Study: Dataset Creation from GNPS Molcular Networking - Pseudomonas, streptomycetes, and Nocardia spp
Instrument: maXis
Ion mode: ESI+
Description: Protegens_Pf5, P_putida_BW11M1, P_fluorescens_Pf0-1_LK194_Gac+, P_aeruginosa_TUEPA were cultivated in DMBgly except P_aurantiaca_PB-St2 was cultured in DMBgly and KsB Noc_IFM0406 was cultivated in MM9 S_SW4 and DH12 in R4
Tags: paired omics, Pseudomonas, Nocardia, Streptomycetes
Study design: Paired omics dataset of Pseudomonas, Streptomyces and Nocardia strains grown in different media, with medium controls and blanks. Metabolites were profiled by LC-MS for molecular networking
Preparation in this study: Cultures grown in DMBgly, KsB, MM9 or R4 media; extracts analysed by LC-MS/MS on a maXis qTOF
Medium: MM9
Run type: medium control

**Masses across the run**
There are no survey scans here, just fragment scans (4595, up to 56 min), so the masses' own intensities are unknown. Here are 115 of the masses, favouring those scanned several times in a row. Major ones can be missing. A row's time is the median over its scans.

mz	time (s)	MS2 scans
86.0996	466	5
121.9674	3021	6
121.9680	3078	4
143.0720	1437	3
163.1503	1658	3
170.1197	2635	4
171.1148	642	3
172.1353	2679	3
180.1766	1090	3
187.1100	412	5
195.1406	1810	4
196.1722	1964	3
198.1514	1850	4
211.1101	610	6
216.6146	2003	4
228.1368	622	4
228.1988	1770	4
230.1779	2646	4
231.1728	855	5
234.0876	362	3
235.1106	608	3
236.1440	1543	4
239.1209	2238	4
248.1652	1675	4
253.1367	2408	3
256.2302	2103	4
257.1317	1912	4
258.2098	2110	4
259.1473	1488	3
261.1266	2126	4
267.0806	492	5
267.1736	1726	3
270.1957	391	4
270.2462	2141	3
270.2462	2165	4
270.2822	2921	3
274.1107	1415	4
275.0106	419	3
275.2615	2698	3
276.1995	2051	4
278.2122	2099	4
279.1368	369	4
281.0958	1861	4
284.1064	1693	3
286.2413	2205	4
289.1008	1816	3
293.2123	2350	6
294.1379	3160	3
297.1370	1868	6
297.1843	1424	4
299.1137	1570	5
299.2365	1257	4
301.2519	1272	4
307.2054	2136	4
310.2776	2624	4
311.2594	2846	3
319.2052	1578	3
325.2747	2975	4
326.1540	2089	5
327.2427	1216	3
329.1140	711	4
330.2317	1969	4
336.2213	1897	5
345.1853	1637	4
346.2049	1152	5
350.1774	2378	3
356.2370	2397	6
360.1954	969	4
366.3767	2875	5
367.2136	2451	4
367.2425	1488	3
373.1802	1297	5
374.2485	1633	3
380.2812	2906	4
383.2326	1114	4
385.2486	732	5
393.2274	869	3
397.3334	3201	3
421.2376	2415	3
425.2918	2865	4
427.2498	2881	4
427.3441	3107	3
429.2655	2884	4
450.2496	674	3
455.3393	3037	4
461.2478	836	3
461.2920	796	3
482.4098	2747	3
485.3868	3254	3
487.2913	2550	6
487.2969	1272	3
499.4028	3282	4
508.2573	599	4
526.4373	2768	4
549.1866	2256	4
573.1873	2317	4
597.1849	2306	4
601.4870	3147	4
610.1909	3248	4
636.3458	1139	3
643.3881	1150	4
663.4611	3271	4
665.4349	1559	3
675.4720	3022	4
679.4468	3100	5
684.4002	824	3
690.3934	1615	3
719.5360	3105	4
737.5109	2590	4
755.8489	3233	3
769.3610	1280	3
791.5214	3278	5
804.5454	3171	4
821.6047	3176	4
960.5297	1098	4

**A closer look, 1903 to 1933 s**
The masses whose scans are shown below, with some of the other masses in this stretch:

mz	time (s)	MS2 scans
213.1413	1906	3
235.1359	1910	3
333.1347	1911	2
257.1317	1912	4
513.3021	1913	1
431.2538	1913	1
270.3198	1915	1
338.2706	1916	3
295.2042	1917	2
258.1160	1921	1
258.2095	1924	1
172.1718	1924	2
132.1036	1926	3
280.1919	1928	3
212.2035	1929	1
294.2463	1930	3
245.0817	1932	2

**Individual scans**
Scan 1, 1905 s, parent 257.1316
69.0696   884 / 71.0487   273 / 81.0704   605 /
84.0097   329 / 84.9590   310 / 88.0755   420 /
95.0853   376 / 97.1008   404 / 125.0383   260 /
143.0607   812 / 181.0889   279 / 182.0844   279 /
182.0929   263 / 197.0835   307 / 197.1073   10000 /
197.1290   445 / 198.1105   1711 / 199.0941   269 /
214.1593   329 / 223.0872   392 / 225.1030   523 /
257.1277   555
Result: Best ion formula, uncertain: C15H17N2O2+. Confidence 0.57.
Peak formulas, by exact mass:
  69.0696 C5H9+
  81.0704 C6H9+
  88.0755 C4H10NO+
  97.1008 C7H13+
  143.0607 C9H7N2+
  197.1073 C13H13N2+
  225.1030 C14H13N2O+
  257.1277 C15H17N2O2+ precursor

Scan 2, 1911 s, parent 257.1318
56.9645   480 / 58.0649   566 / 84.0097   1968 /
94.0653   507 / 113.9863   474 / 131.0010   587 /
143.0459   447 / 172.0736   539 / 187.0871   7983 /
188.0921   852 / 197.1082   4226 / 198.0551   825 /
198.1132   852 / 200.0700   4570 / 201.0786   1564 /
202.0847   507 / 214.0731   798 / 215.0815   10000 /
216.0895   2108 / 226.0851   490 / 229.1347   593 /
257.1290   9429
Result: The ion is C15H17N2O2+. Confidence 0.99.
Peak formulas, by exact mass:
  58.0649 C3H8N+
  94.0653 C6H8N+
  187.0871 C11H11N2O+
  197.1082 C13H13N2+
  198.0551 C12H8NO2+
  200.0700 C12H10NO2+
  201.0786 C12H11NO2+•
  215.0815 C12H11N2O2+
  216.0895 C12H12N2O2+•
  229.1347 C14H17N2O+
  257.1290 C15H17N2O2+ precursor

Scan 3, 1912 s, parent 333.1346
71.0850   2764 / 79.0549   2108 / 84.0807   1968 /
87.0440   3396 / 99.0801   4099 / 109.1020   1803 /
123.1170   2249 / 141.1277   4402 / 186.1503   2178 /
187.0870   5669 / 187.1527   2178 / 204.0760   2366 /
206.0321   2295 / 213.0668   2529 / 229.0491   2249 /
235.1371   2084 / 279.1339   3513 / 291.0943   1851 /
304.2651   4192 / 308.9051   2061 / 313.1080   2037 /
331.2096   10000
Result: By mass alone: 141.1277 C9H17O+, 123.1170 C9H15+, 87.0440 C4H7O2+, 84.0807 C5H10N+, 79.0549 C6H7+, 71.0850 C5H11+.

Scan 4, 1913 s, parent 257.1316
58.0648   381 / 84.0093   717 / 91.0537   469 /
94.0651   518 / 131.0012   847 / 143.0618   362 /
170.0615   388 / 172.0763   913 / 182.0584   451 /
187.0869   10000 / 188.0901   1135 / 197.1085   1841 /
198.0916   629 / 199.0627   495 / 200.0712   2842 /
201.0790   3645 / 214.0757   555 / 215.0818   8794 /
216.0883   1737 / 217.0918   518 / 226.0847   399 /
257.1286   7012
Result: The ion is C15H17N2O2+. Confidence 0.99.
Peak formulas, by exact mass:
  91.0537 C7H7+
  94.0651 C6H8N+
  172.0763 C11H10NO+
  187.0869 C11H11N2O+
  197.1085 C13H13N2+
  198.0916 C13H12NO+
  200.0712 C12H10NO2+
  201.0790 C12H11NO2+•
  215.0818 C12H11N2O2+
  257.1286 C15H17N2O2+ precursor

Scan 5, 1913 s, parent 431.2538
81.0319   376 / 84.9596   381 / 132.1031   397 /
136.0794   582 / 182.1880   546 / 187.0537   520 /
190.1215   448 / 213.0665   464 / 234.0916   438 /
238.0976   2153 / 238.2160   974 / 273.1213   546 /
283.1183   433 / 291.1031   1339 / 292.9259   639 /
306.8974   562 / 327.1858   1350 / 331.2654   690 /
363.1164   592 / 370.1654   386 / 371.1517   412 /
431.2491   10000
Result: Unassigned.

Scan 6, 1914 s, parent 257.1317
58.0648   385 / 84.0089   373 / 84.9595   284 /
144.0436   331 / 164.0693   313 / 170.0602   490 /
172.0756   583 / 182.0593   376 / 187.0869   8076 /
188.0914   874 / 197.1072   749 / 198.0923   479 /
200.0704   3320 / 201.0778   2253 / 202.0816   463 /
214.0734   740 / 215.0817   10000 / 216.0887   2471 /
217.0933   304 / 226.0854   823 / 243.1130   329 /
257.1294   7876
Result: The ion is C15H17N2O2+. Confidence 0.99.
Peak formulas, by exact mass:
  170.0602 C11H8NO+
  172.0756 C11H10NO+
  187.0869 C11H11N2O+
  197.1072 C13H13N2+
  198.0923 C13H12NO+
  200.0704 C12H10NO2+
  201.0778 C12H11NO2+•
  215.0817 C12H11N2O2+
  216.0887 C12H12N2O2+•
  257.1294 C15H17N2O2+ precursor

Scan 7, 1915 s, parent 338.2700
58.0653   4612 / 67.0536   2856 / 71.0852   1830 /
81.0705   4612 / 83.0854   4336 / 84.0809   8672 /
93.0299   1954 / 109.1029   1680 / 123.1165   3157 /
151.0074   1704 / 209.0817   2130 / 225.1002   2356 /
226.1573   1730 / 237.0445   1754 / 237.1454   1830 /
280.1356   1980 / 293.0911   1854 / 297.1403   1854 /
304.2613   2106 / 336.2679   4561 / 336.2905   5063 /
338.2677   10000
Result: By mass alone: 123.1165 C9H15+, 84.0809 C5H10N+, 83.0854 C6H11+, 81.0705 C6H9+, 71.0852 C5H11+, 58.0653 C3H8N+.

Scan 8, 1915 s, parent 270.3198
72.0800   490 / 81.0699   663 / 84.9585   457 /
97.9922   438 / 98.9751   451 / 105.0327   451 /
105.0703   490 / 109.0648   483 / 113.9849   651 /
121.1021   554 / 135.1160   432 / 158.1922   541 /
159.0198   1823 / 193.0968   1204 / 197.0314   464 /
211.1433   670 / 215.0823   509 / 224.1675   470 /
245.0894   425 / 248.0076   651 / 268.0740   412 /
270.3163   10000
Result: Not annotated.

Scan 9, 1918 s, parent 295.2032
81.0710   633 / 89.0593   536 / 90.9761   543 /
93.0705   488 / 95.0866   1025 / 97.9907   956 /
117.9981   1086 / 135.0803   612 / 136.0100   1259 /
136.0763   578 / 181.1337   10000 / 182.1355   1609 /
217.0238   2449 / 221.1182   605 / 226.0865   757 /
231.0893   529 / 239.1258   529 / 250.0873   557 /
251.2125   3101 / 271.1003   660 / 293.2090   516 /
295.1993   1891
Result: By mass alone: 136.0763 C8H10NO+, 135.0803 C9H11O+, 89.0593 C4H9O2+.

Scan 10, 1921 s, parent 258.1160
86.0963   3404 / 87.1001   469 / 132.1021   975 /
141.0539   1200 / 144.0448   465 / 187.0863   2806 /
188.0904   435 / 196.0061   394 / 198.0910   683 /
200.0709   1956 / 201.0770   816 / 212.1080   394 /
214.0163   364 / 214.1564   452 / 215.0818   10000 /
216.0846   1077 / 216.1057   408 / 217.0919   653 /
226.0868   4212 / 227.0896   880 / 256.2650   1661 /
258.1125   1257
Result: Neutral losses: CH4O to 226.0868. By mass alone: 132.1021 C6H14NO2+, 86.0963 C5H12N+.

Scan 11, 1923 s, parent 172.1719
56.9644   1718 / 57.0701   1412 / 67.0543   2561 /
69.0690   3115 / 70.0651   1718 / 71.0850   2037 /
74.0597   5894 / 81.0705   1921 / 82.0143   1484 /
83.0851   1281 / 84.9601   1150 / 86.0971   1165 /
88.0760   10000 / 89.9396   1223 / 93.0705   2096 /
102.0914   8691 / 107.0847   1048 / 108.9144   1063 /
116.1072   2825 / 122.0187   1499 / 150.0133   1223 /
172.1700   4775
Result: Likely formula C10H21NO ([M+H]+, ion C10H22NO+). Confidence 0.83.
Peak formulas, by exact mass:
  57.0701 C4H9+
  67.0543 C5H7+
  69.0690 C5H9+
  70.0651 C4H8N+
  71.0850 C5H11+
  74.0597 C3H8NO+
  81.0705 C6H9+
  83.0851 C6H11+
  86.0971 C5H12N+
  88.0760 C4H10NO+
  93.0705 C7H9+
  102.0914 C5H12NO+
  116.1072 C6H14NO+
  172.1700 C10H22NO+ precursor
Chance of each structure for C10H21NO [M+H]+:
  Decanamide, CCCCCCCCCC(N)=O: 0.20
  N-pentylpentanamide, CCCCCNC(=O)CCCC: 0.08
  other: 0.72

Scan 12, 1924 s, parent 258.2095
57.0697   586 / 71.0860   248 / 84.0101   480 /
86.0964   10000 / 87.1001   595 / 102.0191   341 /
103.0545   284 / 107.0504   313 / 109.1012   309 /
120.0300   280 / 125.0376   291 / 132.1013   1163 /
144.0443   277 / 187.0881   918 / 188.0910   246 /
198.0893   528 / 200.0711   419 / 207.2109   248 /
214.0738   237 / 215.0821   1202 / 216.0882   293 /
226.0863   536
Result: Likely formula C14H27NO3 ([M+H]+, ion C14H28NO3+). Confidence 0.89. Likely class: Carboxylic acids and derivatives.
Peak formulas, by exact mass:
  57.0697 C4H9+
  86.0964 C5H12N+
  132.1013 C6H14NO2+
Chance of each structure for C14H27NO3 [M+H]+:
  Leu-C8:0, CCCCCCCC(=O)NC(CC(C)C)C(=O)O: 0.21
  2-(octanoylamino)hexanoic acid, CCCCCCCC(=O)NC(CCCC)C(=O)O: 0.16
  2-(6-methylheptanoylamino)hexanoic acid, CCCCC(NC(=O)CCCCC(C)C)C(=O)O: 0.07
  other: 0.56

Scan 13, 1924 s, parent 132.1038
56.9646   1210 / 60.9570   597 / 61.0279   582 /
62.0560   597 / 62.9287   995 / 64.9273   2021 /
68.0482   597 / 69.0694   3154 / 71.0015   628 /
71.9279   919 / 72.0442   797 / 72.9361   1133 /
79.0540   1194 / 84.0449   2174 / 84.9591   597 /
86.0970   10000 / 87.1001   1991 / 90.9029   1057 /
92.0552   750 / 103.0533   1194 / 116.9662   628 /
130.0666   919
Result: Likely formula C6H13NO2 ([M+H]+, ion C6H14NO2+). A better scan would help confirm this. Confidence 0.83.
Peak formulas, by exact mass:
  61.0279 C2H5O2+
  69.0694 C5H9+
  72.0442 C3H6NO+
  79.0540 C6H7+
  84.0449 C4H6NO+
  86.0970 C5H12N+
Chance of each structure for C6H13NO2 [M+H]+:
  Isoleucine, CCC(C)C(N)C(=O)O: 0.19
  Leucine, CC(C)CC(N)C(=O)O: 0.08
  Norleucine, CCCCC(N)C(=O)O: 0.03
  other: 0.70

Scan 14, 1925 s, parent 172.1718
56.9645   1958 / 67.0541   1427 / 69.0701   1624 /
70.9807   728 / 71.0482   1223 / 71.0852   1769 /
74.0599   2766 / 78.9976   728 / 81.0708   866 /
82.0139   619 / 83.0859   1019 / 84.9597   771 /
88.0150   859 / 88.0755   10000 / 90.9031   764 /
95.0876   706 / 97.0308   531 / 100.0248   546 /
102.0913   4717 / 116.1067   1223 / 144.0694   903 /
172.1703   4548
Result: Likely formula C10H21NO ([M+H]+, ion C10H22NO+). Confidence 0.83.
Peak formulas, by exact mass:
  67.0541 C5H7+
  69.0701 C5H9+
  71.0852 C5H11+
  74.0599 C3H8NO+
  81.0708 C6H9+
  83.0859 C6H11+
  88.0755 C4H10NO+
  102.0913 C5H12NO+
  116.1067 C6H14NO+
  172.1703 C10H22NO+ precursor
Chance of each structure for C10H21NO [M+H]+:
  Decanamide, CCCCCCCCCC(N)=O: 0.38
  other: 0.62

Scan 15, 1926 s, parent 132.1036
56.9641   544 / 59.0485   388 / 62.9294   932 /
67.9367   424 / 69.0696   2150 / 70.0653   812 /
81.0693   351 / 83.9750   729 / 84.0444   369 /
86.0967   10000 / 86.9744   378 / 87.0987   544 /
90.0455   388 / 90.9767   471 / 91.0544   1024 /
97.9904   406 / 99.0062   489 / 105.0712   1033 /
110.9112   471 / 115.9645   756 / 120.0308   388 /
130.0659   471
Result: Likely formula C6H13NO2 ([M+H]+, ion C6H14NO2+). Confidence 0.90. Likely class: Carboxylic acids and derivatives.
Peak formulas, by exact mass:
  69.0696 C5H9+
  70.0653 C4H8N+
  86.0967 C5H12N+
Chance of each structure for C6H13NO2 [M+H]+:
  Isoleucine, CCC(C)C(N)C(=O)O: 0.22
  Leucine, CC(C)CC(N)C(=O)O: 0.09
  Norleucine, CCCCC(N)C(=O)O: 0.04
  other: 0.65

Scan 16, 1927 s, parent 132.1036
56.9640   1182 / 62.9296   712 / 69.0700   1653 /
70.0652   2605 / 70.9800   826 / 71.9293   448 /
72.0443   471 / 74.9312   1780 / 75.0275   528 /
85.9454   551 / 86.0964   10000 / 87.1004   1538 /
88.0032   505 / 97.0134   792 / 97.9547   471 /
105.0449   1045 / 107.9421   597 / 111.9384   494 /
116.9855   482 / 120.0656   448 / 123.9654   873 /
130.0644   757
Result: Likely formula C6H13NO2 ([M+H]+, ion C6H14NO2+). Confidence 0.76.
Peak formulas, by exact mass:
  69.0700 C5H9+
  70.0652 C4H8N+
  72.0443 C3H6NO+
  86.0964 C5H12N+

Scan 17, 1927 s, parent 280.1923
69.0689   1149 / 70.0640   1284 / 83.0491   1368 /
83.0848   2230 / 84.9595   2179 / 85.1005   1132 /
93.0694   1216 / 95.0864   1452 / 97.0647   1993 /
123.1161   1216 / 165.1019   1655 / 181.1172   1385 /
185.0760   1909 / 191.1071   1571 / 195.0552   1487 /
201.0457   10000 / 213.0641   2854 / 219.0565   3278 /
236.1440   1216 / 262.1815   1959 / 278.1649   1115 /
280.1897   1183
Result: Elutes with scan 12, and the two masses fit one molecule, C14H27NO3, as [M+H]+ there and [M+Na]+ here. Going by this scan only: By mass alone: 97.0647 C6H9O+, 83.0491 C5H7O+.

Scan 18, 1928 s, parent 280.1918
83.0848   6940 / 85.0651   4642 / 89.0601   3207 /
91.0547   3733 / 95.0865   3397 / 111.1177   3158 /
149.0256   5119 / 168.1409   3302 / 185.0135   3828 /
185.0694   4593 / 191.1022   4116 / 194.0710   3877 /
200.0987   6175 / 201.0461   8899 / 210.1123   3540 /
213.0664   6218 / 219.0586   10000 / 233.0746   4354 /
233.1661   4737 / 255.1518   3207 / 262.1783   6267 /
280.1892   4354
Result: Elutes with scan 12, and together they fit one molecule, C14H27NO3, as [M+H]+ there and [M+Na]+ here. Going by this scan only: Neutral losses: H2O to 262.1783. By mass alone: 91.0547 C7H7+, 89.0601 C4H9O2+, 85.0651 C5H9O+.

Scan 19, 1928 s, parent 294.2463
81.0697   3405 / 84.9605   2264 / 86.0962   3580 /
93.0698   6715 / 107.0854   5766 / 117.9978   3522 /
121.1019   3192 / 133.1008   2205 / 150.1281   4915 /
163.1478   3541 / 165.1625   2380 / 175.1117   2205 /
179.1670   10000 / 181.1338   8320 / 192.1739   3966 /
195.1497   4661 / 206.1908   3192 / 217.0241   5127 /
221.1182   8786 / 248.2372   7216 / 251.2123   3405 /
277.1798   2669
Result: Best ion formula, uncertain: C18H32NO2+.

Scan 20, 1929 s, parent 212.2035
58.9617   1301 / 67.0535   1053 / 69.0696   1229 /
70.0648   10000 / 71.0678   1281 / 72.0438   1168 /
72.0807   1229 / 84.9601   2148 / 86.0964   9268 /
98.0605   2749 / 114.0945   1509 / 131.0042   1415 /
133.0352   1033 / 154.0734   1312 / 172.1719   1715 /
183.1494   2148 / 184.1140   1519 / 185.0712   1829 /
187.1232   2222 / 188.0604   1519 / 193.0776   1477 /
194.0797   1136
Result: Best ion formula, uncertain: C13H26NO+. Confidence 0.57.
Peak formulas, by exact mass:
  67.0535 C5H7+
  69.0696 C5H9+
  70.0648 C4H8N+
  72.0438 C3H6NO+
  72.0807 C4H10N+
  86.0964 C5H12N+
  98.0605 C5H8NO+

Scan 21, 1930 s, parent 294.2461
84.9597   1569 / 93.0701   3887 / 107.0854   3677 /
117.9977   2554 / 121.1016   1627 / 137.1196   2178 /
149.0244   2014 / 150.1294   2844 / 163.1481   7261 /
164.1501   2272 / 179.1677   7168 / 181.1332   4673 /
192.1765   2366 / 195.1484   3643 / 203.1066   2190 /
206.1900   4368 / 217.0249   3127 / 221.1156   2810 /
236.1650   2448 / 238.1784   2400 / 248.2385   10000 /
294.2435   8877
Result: Likely formula C18H31NO2 ([M+H]+, ion C18H32NO2+).

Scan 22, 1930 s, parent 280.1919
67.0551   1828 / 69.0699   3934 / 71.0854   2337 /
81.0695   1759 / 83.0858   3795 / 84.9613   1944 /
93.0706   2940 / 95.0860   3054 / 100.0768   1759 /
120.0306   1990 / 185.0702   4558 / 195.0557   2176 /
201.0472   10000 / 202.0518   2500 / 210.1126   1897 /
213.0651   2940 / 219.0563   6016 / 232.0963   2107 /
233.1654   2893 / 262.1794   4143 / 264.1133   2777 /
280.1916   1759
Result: Appears at about the same time as scan 12, and together they fit one molecule, C14H27NO3, as [M+H]+ there and [M+Na]+ here. Without that clue: Neutral losses: H2O to 262.1794. By mass alone: 95.0860 C7H11+, 83.0858 C6H11+, 81.0695 C6H9+, 71.0854 C5H11+, 69.0699 C5H9+.

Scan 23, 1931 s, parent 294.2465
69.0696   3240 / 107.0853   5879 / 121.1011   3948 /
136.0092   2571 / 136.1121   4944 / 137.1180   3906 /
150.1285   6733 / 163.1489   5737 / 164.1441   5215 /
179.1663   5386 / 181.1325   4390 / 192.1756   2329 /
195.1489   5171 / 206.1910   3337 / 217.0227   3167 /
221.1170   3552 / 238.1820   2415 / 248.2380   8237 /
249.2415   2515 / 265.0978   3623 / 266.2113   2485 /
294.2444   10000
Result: Best ion formula, uncertain: C18H32NO2+. Confidence 0.68.
Peak formulas, by exact mass:
  69.0696 C5H9+
  107.0853 C8H11+
  121.1011 C9H13+
  136.1121 C9H14N+
  150.1285 C10H16N+
  163.1489 C12H19+
  164.1441 C11H18N+
  192.1756 C13H22N+
  206.1910 C14H24N+
  248.2380 C17H30N+
  266.2113 C16H28NO2+
  294.2444 C18H32NO2+ precursor

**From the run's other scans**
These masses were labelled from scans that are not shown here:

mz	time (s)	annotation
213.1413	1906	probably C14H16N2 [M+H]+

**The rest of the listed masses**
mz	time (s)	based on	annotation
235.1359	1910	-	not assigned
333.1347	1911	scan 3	not assigned
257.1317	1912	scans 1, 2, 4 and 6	tentatively C15H17N2O2+
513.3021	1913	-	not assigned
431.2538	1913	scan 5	not assigned
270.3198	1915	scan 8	not assigned
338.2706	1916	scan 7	not assigned
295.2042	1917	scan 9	not assigned
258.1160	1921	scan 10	not assigned
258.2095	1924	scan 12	probably C14H27NO3 [M+H]+
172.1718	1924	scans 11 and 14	probably C10H21NO [M+H]+
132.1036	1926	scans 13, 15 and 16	probably C6H13NO2 [M+H]+
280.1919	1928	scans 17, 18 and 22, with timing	probably [M+Na]+ of the molecule that gives 258.2095 (C14H27NO3)
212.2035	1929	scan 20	tentatively C13H26NO+
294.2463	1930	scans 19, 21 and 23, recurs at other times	probably C18H31NO2 [M+H]+ (perhaps background, or a peak's tail)
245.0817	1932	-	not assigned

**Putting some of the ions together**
- At 1924 s, 2 masses probably come from one molecule, C14H27NO3: 258.2095 [M+H]+ and 280.1919 [M+Na]+.